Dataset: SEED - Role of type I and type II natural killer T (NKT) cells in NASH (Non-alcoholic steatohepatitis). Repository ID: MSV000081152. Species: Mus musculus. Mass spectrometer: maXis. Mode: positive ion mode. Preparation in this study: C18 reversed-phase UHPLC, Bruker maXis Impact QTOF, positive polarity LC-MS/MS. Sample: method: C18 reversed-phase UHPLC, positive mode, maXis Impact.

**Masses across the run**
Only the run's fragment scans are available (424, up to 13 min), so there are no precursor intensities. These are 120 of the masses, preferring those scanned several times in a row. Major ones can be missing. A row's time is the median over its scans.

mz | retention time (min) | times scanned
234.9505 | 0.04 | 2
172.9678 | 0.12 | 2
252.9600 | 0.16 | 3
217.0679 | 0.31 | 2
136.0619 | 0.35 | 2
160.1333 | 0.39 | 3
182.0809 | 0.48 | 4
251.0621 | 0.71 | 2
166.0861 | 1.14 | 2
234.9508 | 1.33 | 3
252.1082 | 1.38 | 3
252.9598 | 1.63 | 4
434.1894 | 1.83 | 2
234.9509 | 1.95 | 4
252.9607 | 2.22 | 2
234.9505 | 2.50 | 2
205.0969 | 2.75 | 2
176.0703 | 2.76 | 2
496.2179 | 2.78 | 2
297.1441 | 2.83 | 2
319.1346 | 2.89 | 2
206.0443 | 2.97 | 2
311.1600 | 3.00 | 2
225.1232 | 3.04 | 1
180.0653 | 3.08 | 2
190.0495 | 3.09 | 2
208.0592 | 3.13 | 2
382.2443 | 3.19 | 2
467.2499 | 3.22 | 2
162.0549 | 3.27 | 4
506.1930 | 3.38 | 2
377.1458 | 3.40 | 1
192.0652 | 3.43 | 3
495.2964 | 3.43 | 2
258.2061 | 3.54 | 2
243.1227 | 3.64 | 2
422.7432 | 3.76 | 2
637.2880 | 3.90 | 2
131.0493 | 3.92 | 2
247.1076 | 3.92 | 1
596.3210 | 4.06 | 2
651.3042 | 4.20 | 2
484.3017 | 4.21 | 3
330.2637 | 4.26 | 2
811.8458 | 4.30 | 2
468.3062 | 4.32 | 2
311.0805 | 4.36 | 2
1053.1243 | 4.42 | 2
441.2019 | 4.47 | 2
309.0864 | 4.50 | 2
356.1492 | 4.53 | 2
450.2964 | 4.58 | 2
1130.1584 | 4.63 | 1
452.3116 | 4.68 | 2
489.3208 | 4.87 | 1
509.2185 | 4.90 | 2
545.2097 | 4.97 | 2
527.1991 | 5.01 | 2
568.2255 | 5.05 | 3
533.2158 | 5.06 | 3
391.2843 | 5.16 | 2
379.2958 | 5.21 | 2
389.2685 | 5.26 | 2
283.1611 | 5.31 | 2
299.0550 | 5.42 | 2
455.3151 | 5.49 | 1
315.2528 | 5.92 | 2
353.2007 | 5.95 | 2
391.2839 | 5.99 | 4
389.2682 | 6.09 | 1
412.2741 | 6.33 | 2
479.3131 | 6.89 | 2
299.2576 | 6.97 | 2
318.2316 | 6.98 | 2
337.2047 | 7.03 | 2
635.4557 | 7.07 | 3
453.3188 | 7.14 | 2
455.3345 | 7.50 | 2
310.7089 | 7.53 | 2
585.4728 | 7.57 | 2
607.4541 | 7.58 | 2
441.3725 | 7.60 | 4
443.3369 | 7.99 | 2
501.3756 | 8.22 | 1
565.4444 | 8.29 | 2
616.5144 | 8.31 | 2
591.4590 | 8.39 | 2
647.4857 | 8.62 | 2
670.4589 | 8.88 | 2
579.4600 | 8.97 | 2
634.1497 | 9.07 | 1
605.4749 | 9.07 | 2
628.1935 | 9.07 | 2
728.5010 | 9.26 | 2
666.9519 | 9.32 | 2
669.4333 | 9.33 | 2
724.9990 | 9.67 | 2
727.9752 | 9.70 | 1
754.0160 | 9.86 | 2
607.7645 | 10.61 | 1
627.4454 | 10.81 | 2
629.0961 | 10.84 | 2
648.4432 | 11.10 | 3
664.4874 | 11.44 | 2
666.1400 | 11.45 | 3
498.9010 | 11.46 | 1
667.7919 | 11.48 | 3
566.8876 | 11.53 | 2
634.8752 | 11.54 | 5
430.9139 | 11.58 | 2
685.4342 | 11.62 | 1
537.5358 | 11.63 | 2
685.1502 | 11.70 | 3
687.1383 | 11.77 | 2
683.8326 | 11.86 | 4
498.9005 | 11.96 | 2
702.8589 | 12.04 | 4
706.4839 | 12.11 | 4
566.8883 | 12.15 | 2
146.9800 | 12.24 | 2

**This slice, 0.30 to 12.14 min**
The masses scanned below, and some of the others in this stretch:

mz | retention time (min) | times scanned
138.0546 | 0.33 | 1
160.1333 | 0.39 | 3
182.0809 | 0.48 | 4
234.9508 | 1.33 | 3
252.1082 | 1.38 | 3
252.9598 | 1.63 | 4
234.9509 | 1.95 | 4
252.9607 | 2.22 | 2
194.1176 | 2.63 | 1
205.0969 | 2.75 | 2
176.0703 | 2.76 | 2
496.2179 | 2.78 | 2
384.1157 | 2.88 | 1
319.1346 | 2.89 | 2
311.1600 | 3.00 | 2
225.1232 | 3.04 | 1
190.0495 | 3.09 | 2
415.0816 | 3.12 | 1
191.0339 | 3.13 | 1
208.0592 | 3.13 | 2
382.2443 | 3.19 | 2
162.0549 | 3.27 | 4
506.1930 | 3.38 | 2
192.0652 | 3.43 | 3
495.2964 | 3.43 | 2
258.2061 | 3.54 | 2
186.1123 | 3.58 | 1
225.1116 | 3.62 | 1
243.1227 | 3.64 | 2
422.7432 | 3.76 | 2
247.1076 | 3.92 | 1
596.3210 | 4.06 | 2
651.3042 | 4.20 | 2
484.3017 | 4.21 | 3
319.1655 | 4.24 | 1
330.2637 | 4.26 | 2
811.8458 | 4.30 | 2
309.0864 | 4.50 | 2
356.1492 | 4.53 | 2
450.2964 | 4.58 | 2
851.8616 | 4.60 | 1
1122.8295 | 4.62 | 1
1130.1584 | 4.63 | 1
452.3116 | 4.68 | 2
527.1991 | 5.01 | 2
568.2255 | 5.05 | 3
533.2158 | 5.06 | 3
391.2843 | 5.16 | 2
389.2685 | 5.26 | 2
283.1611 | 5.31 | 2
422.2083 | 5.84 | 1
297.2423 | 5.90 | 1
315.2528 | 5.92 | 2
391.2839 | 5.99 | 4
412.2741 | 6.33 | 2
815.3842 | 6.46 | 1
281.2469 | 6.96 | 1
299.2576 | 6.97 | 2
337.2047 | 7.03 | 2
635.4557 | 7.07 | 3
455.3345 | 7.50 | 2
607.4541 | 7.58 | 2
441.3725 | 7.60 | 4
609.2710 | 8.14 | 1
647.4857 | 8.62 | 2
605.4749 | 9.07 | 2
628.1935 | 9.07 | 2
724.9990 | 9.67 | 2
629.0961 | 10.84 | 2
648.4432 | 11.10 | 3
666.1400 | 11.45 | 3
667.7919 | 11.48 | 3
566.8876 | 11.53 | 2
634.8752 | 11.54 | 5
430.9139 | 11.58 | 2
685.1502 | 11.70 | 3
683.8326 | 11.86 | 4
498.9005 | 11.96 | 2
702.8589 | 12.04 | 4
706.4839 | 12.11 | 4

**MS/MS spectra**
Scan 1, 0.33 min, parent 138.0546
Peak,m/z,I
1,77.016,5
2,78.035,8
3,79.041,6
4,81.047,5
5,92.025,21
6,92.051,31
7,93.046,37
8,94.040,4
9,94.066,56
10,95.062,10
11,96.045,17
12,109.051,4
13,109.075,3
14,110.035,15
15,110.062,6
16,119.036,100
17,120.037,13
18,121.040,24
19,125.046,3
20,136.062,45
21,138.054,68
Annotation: Composition C7H8NO2+; not identified further. A better scan would help confirm this.

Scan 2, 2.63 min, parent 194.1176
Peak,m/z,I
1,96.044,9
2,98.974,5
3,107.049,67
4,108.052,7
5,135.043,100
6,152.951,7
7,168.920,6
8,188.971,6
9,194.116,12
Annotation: Composition C11H16NO2+; not identified further.
Ranked candidates: (4-carboxyphenyl)methyl-trimethylazanium, C[N+](C)(C)Cc1ccc(C(=O)O)cc1 as [M]+ 0.14; 2-phenyl-2-(trimethylazaniumyl)acetate, C[N+](C)(C)C(C(=O)[O-])c1ccccc1 as [M+H]+ 0.03; C[N+](C)(C)CC(=O)c1ccc(O)cc1 as [M]+ (in silico) 0.03; not listed 0.80
Peak assignments: 96.044 C5H6NO+; 107.049 C7H7O+; 135.043 C8H7O2+; 194.116 precursor

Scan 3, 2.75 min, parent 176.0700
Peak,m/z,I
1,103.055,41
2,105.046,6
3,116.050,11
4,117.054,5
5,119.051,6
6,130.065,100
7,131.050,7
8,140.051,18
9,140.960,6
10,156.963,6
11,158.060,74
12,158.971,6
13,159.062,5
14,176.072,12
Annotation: Ion formula probably C10H10NO2+. May be an in-source fragment.
Peak assignments: 103.055 C8H7+; 116.050 C8H6N+; 130.065 C9H8N+; 158.060 C10H8NO+; 176.072 precursor

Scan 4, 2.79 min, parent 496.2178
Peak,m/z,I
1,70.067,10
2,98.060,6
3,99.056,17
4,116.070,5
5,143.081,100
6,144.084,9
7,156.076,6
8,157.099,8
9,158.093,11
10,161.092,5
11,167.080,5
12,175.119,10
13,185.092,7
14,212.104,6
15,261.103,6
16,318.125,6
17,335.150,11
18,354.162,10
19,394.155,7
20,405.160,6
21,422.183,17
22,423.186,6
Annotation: By mass alone: 143.081 C6H11N2O2+, 99.056 C4H7N2O+, 98.060 C5H8NO+.

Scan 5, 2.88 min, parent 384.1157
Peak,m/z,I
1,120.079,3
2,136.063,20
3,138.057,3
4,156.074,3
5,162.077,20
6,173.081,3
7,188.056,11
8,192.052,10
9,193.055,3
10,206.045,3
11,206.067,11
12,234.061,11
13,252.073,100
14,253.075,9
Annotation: [M+H]+ of C14H17N5O8. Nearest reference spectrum S-N6-succinyladenosine, O=C(O)CC(Nc1ncnc2c1ncn2C1OC(CO)C(O)C1O)C(=O)O; the fit is partial, so an isomer is as likely.
Peak assignments: 136.063 C7H8N2O+•; 192.052 C7H6N5O2+; 234.061 C8H12NO7+; 252.073 C9H10N5O4+

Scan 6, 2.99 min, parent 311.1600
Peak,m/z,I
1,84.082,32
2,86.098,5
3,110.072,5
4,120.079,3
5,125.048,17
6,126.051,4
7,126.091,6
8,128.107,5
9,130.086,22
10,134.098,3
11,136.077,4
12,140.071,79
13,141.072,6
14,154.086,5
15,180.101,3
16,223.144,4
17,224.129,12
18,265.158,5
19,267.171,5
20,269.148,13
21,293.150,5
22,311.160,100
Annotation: C15H23N2O5+; most likely C15H22N2O5 as [M+H]+. No structure assigned.
Ranked candidates for C15H22N2O5 [M+H]+: COc1cn(CCCCC(NC(C)=O)C(=O)O)c(C)cc1=O (in silico) 0.07; CCc1c(O)c(=O)ccn1CCCCC(NC(C)=O)C(=O)O (in silico) 0.03; not listed 0.90
Peak assignments: 125.048 C6H7NO2+•; 126.091 C7H12NO+; 128.107 C7H14NO+; 130.086 C6H12NO2+; 140.071 C7H10NO2+; 154.086 C8H12NO2+; 223.144 C12H19N2O2+; 267.171 C14H23N2O3+; 293.150 C15H21N2O4+; 311.160 precursor

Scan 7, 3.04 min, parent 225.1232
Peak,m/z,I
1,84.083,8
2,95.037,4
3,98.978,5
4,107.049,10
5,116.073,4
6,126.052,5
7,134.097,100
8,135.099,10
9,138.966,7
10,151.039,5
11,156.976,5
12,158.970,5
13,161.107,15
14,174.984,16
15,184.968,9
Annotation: Composition C11H17N2O3+; not identified further. A better scan would help confirm this.

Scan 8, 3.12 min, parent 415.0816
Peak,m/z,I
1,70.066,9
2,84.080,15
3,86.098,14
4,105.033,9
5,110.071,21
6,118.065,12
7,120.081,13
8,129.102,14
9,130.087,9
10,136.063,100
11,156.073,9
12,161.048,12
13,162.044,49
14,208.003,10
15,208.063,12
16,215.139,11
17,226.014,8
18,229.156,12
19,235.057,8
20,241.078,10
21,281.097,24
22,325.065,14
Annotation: By mass alone: 130.087 C6H12NO2+, 120.081 C8H10N+, 118.065 C8H8N+, 110.071 C5H8N3+, 84.080 C5H10N+, 70.066 C4H8N+.

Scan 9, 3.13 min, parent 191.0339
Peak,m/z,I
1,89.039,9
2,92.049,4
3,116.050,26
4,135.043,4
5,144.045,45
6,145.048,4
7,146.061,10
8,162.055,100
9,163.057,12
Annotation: Ion formula probably C10H7O4+. Another ion of the same compound would help confirm this. Much of the strong signal is not assigned to this ion.

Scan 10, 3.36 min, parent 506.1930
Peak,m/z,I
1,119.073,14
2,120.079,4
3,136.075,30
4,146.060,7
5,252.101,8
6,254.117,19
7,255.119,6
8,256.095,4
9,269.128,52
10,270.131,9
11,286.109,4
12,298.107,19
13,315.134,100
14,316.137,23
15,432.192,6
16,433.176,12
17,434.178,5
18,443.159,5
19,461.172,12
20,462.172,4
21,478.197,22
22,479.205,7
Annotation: C27H28N3O7+; most likely C27H27N3O7 as [M+H]+. No structure assigned.
Ranked candidates for C27H27N3O7 [M+H]+: NC1Cc2ccc(O)c(c2)Oc2ccc(cc2)CC(C(=O)O)NC(=O)C(Cc2ccc(O)cc2)NC1=O (in silico) 0.14; NC1Cc2ccc(cc2)Oc2cc(ccc2O)CC(C(=O)O)N=C(O)C(Cc2ccc(O)cc2)N=C1O (in silico) 0.03; not listed 0.83
Peak assignments: 119.073 C8H9N+•; 136.075 C8H10NO+; 146.060 C9H8NO+; 252.101 C16H14NO2+; 254.117 C16H16NO2+; 269.128 C16H17N2O2+; 298.107 C17H16NO4+; 315.134 C17H19N2O4+; 432.192 C25H26N3O4+; 433.176 C25H25N2O5+; 443.159 C26H23N2O5+; 461.172 C26H25N2O6+; 478.197 C26H28N3O6+

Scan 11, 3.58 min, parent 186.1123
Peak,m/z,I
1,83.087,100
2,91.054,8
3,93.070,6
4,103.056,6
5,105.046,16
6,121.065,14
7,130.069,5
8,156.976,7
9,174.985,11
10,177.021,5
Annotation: Ion formula probably C9H16NO3+. Much of the strong signal is not assigned to this ion.

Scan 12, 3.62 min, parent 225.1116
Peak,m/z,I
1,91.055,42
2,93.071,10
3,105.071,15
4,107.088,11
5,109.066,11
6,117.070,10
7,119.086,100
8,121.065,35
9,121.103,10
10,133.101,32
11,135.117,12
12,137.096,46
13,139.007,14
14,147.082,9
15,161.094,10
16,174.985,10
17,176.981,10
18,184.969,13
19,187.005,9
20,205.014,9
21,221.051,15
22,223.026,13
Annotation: Ion formula probably C12H17O4+. Another ion of the same compound would help confirm this.
Peak assignments: 93.071 C7H9+; 117.070 C9H9+; 119.086 C9H11+; 121.065 C8H9O+; 133.101 C10H13+; 135.117 C10H15+; 137.096 C9H13O+

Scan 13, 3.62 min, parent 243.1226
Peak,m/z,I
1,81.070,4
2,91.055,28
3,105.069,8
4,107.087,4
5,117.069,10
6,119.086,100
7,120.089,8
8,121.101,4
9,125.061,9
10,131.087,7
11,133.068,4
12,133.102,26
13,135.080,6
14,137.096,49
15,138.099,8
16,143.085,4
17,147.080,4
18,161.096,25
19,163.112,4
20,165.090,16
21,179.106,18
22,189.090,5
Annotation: C12H19O5+; most likely C12H18O5 as [M+H]+. No structure assigned.
Peak assignments: 81.070 C6H9+; 105.069 C8H9+; 117.069 C9H9+; 119.086 C9H11+; 133.102 C10H13+; 135.080 C9H11O+; 137.096 C9H13O+; 143.085 C11H11+; 147.080 C10H11O+; 161.096 C11H13O+; 179.106 C11H15O2+; 189.090 C12H13O2+

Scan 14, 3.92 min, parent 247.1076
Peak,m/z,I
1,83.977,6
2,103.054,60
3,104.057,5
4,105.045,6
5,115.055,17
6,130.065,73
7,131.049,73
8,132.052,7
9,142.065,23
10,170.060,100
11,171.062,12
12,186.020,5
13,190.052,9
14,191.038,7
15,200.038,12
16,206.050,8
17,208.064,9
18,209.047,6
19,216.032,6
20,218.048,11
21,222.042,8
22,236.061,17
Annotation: Composition C13H15N2O3+; not identified further.
Peak assignments: 103.054 C8H7+; 105.045 C6H5N2+; 115.055 C9H7+; 130.065 C9H8N+; 131.049 C9H7O+; 142.065 C10H8N+; 170.060 C11H8NO+

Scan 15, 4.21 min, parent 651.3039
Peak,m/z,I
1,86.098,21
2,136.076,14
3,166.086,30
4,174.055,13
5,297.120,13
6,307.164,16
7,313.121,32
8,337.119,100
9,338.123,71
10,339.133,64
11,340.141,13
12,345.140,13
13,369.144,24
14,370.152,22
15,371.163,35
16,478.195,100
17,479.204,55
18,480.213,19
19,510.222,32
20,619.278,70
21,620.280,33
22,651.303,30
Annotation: C34H43N4O9+; most likely C34H42N4O9 as [M+H]+. No structure assigned.
Ranked candidates for C34H42N4O9 [M+H]+: COC(=O)C1C(=O)c2c([nH]c(CC3NC(=O)C(C)=C3CCO)c2C)C1c1[nH]c(CC2NC(=O)C(CCO)=C2C)c(C)c1CCC(=O)O (in silico) 0.17; not listed 0.83
Peak assignments: 136.076 C8H10NO+; 166.086 C9H12NO2+; 174.055 C10H8NO2+; 307.164 C16H23N2O4+; 313.121 C20H15N3O+•; 337.119 C19H17N2O4+; 338.123 C16H20NO7+; 339.133 C19H19N2O4+; 340.141 C19H20N2O4+•; 345.140 C13H21N4O7+; 369.144 C20H21N2O5+; 370.152 C20H22N2O5+•; 478.195 C23H30N2O9+•; 479.204 C23H31N2O9+; 480.213 C26H30N3O6+; 510.222 C27H32N3O7+; 619.278 C33H39N4O8+; 651.303 precursor

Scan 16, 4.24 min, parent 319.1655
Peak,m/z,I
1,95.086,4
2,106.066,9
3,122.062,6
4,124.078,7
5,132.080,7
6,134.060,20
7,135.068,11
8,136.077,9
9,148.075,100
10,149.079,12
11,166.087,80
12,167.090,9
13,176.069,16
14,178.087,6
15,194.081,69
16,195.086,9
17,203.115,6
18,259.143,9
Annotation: C17H23N2O4+; most likely C17H22N2O4 as [M+H]+. No structure assigned.
Peak assignments: 95.086 C7H11+; 132.080 C9H10N+; 134.060 C8H8NO+; 135.068 C8H9NO+•; 136.077 C8H10NO+; 148.075 C9H10NO+; 166.087 C9H12NO2+; 178.087 C10H12NO2+; 194.081 C10H12NO3+

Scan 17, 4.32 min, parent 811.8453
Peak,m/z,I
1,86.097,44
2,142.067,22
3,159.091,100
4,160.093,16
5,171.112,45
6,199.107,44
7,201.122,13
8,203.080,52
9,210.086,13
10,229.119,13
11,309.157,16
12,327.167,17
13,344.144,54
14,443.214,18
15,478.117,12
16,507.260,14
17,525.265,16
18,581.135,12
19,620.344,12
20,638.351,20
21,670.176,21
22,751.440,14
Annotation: By mass alone: 159.091 C10H11N2+, 86.097 C5H12N+.

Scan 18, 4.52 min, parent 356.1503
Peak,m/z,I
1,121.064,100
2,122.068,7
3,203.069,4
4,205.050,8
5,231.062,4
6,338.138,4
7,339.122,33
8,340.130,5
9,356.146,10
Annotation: Composition C20H22NO5+; not identified further.
Peak assignments: 121.064 C8H9O+; 205.050 C11H9O4+; 339.122 C20H19O5+; 356.146 precursor

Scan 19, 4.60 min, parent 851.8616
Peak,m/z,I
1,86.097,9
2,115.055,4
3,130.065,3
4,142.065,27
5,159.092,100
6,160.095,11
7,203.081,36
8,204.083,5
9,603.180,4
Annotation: By mass alone: 159.092 C10H11N2+, 142.065 C10H8N+, 86.097 C5H12N+.

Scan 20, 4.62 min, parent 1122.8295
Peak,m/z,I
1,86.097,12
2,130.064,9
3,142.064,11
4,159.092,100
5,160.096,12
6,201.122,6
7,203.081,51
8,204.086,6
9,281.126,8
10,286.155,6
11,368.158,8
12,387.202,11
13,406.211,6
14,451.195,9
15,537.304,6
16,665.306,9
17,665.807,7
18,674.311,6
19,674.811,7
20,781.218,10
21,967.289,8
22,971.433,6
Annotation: By mass alone: 159.092 C10H11N2+, 86.097 C5H12N+.

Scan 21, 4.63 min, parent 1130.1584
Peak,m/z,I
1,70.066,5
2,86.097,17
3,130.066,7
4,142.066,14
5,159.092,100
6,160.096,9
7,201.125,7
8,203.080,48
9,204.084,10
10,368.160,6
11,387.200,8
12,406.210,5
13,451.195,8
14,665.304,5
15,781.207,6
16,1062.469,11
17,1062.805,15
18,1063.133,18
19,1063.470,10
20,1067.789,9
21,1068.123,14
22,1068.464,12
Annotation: By mass alone: 159.092 C10H11N2+, 142.066 C10H8N+.

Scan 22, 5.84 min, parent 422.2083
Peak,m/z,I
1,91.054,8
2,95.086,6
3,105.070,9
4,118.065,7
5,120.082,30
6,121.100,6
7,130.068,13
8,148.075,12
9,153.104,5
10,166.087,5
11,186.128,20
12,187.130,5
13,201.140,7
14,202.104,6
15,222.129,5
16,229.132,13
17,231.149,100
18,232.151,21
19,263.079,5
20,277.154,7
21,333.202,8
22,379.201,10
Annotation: Ion formula probably C24H28N3O4+.
Peak assignments: 91.054 C7H7+; 95.086 C7H11+; 105.070 C8H9+; 118.065 C8H8N+; 148.075 C9H10NO+; 166.087 C9H12NO2+; 186.128 C13H16N+; 222.129 C16H16N+; 231.149 C14H19N2O+; 277.154 C15H21N2O3+; 379.201 C23H27N2O3+

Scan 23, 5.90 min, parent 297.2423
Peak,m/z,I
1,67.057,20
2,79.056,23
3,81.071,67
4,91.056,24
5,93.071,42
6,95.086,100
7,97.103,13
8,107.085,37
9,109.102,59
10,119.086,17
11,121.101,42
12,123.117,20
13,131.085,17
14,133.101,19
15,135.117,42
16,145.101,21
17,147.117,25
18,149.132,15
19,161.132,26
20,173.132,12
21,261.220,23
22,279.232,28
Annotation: Composition C18H33O3+; not identified further.
Peak assignments: 93.071 C7H9+; 95.086 C7H11+; 107.085 C8H11+; 109.102 C8H13+; 119.086 C9H11+; 121.101 C9H13+; 123.117 C9H15+; 131.085 C10H11+; 133.101 C10H13+; 135.117 C10H15+; 145.101 C11H13+; 147.117 C11H15+; 149.132 C11H17+; 161.132 C12H17+; 279.232 C18H31O2+

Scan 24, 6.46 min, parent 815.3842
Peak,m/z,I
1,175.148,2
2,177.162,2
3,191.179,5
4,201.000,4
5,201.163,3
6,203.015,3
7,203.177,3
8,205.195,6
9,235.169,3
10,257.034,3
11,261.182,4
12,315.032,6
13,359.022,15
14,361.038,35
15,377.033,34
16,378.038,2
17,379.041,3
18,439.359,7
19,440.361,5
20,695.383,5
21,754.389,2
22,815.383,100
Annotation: Tentatively Betavulgaroside II, CC1(C)CCC2(C(=O)O)CCC3(C)C(=CCC4C5(C)CCC(OC6OC(C(=O)O)C7OC(O)(C(=O)O)C(OCC(=O)O)OC7C6O)C(C)(C)C5CCC43C)C2C1 or a related isomer (C41H60O15, [M+Na]+).
Peak assignments: 175.148 C13H19+; 191.179 C14H23+; 201.000 C5H6NaO7+; 201.163 C15H21+; 205.195 C15H25+; 235.169 C15H23O2+; 261.182 C15H26NaO2+; 315.032 C10H12NaO10+; 359.022 C11H12NaO12+; 361.038 C11H14NaO12+; 377.033 C11H14NaO13+; 379.041 C18H12NaO8+; 815.383 precursor

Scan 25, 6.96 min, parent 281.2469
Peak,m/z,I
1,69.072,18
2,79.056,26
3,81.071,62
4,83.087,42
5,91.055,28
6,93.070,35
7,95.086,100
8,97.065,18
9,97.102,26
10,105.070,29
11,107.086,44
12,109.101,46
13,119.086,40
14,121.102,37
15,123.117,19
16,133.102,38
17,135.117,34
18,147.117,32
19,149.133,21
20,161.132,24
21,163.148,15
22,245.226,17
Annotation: Composition C18H33O2+; not identified further.
Peak assignments: 91.055 C7H7+; 93.070 C7H9+; 95.086 C7H11+; 97.065 C6H9O+; 97.102 C7H13+; 105.070 C8H9+; 107.086 C8H11+; 109.101 C8H13+; 119.086 C9H11+; 121.102 C9H13+; 123.117 C9H15+; 133.102 C10H13+; 135.117 C10H15+; 147.117 C11H15+; 149.133 C11H17+; 163.148 C12H19+; 245.226 C18H29+

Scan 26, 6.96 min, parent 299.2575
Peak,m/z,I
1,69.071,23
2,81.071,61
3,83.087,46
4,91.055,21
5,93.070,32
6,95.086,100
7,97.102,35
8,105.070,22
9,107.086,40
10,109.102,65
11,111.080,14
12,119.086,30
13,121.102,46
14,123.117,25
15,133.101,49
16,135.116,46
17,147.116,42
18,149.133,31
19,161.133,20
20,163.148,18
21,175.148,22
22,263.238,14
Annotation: Tentatively the lipid FA 18:1;O (C18H34O3, [M+H]+).
Peak assignments: 91.055 C7H7+; 93.070 C7H9+; 95.086 C7H11+; 97.102 C7H13+; 105.070 C8H9+; 107.086 C8H11+; 109.102 C8H13+; 111.080 C7H11O+; 119.086 C9H11+; 121.102 C9H13+; 123.117 C9H15+; 133.101 C10H13+; 135.116 C10H15+; 147.116 C11H15+; 149.133 C11H17+; 161.133 C12H17+; 163.148 C12H19+; 263.238 C18H31O+

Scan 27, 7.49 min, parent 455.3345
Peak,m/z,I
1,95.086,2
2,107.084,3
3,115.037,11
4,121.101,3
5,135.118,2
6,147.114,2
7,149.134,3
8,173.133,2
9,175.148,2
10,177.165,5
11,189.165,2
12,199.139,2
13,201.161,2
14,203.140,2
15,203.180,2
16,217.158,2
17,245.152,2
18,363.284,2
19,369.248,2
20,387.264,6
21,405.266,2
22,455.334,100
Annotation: C24H48NaO6+; most likely C24H48O6 as [M+Na]+. No structure assigned. A better scan would help confirm this.
Peak assignments: 95.086 C7H11+; 115.037 C3H8NaO3+; 121.101 C9H13+; 173.133 C13H17+; 175.148 C13H19+; 177.165 C13H21+; 203.180 C15H23+; 217.158 C15H21O+; 455.334 precursor

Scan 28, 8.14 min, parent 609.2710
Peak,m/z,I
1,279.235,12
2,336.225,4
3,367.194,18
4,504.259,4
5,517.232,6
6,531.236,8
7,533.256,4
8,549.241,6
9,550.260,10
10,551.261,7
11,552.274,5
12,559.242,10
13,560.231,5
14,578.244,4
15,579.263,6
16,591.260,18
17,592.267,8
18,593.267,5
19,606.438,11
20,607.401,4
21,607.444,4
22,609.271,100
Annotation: Ion formula probably C35H37N4O6+.

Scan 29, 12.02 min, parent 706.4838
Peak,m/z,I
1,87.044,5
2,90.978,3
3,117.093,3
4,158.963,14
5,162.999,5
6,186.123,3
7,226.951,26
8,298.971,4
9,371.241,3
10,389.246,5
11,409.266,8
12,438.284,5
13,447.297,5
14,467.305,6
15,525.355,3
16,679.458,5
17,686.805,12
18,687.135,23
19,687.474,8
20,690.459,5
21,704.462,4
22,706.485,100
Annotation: By mass alone: 87.044 C4H7O2+.

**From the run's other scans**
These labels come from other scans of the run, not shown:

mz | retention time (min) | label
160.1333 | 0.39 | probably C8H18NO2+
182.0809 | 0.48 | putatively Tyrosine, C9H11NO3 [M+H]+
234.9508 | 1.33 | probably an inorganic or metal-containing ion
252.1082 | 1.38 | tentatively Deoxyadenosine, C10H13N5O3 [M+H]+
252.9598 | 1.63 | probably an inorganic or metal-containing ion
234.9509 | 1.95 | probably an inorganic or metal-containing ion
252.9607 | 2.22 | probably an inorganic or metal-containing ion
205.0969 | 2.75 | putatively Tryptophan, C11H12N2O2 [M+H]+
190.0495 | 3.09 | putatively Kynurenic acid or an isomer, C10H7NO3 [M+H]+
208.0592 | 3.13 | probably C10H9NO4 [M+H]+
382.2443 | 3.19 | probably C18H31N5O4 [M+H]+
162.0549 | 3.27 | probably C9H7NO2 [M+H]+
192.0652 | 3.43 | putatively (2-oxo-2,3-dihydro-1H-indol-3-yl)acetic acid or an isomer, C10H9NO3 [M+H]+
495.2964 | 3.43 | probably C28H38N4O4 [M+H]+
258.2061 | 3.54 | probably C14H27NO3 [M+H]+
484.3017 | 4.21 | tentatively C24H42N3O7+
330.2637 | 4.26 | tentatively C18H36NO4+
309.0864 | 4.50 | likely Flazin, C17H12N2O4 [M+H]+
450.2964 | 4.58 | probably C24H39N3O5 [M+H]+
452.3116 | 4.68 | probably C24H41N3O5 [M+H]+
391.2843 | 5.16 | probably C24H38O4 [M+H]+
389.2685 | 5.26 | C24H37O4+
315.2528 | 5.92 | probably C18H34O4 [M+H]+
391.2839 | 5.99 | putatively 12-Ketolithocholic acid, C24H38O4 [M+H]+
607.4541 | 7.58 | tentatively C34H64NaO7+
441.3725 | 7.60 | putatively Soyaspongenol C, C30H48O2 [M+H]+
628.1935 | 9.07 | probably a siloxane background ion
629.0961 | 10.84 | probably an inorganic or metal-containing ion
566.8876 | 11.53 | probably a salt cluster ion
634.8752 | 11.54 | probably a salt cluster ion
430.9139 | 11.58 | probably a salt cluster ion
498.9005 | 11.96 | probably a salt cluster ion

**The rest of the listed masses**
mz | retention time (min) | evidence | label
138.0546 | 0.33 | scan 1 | probably C7H8NO2+
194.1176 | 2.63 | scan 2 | C11H16NO2+
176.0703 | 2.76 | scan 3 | tentatively C10H10NO2+
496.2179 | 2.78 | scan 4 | unknown
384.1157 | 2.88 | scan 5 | tentatively S-N6-succinyladenosine or an isomer, C14H17N5O8 [M+H]+
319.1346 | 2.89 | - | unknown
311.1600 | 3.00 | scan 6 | probably C15H22N2O5 [M+H]+
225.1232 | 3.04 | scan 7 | probably C11H17N2O3+
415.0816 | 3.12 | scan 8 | unknown
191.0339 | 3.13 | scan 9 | tentatively C10H7O4+ (the spectrum may be mixed)
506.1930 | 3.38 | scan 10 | probably C27H27N3O7 [M+H]+
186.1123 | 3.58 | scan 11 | tentatively C9H16NO3+ (the spectrum may be mixed)
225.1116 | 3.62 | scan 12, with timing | probably [M+H-H2O]+ of the molecule that gives 243.1227 (C12H18O5)
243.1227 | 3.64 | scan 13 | probably C12H18O5 [M+H]+
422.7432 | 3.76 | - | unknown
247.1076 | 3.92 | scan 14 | C13H15N2O3+
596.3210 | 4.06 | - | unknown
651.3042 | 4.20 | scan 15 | probably C34H42N4O9 [M+H]+
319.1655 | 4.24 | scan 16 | probably C17H22N2O4 [M+H]+
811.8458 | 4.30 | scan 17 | unknown
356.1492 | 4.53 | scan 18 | C20H22NO5+
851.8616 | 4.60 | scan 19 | unknown
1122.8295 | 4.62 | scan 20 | unknown
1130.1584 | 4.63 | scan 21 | unknown
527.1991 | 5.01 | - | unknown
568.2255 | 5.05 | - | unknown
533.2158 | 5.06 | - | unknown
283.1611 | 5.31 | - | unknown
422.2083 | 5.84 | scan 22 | tentatively C24H28N3O4+
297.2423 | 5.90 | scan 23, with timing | probably [M+H-H2O]+ of the molecule that gives 315.2528 (C18H34O4)
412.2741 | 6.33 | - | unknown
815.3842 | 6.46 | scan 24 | tentatively Betavulgaroside II or an isomer, C41H60O15 [M+Na]+
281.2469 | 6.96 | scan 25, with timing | probably [M+H-H2O]+ of the molecule that gives 299.2576 (tentatively FA 18:1;O)
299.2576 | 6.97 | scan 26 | tentatively FA 18:1;O, C18H34O3 [M+H]+
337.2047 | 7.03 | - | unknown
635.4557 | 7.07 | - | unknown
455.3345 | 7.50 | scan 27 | probably C24H48O6 [M+Na]+
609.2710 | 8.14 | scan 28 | tentatively C35H37N4O6+
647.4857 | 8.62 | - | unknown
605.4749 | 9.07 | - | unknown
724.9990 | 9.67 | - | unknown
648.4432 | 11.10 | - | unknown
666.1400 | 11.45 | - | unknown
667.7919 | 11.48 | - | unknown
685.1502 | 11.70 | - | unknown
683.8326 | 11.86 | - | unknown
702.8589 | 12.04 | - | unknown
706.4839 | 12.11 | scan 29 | unknown

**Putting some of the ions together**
- At 3.64 min, 2 masses probably come from one molecule, C12H18O5: 243.1227 [M+H]+ and 225.1116 [M+H-H2O]+.
- At 5.92 min, 2 masses probably come from one molecule, C18H34O4: 315.2528 [M+H]+ and 297.2423 [M+H-H2O]+.
- At 6.97 min, 2 masses probably come from one molecule, tentatively FA 18:1;O (C18H34O3): 299.2576 [M+H]+ and 281.2469 [M+H-H2O]+.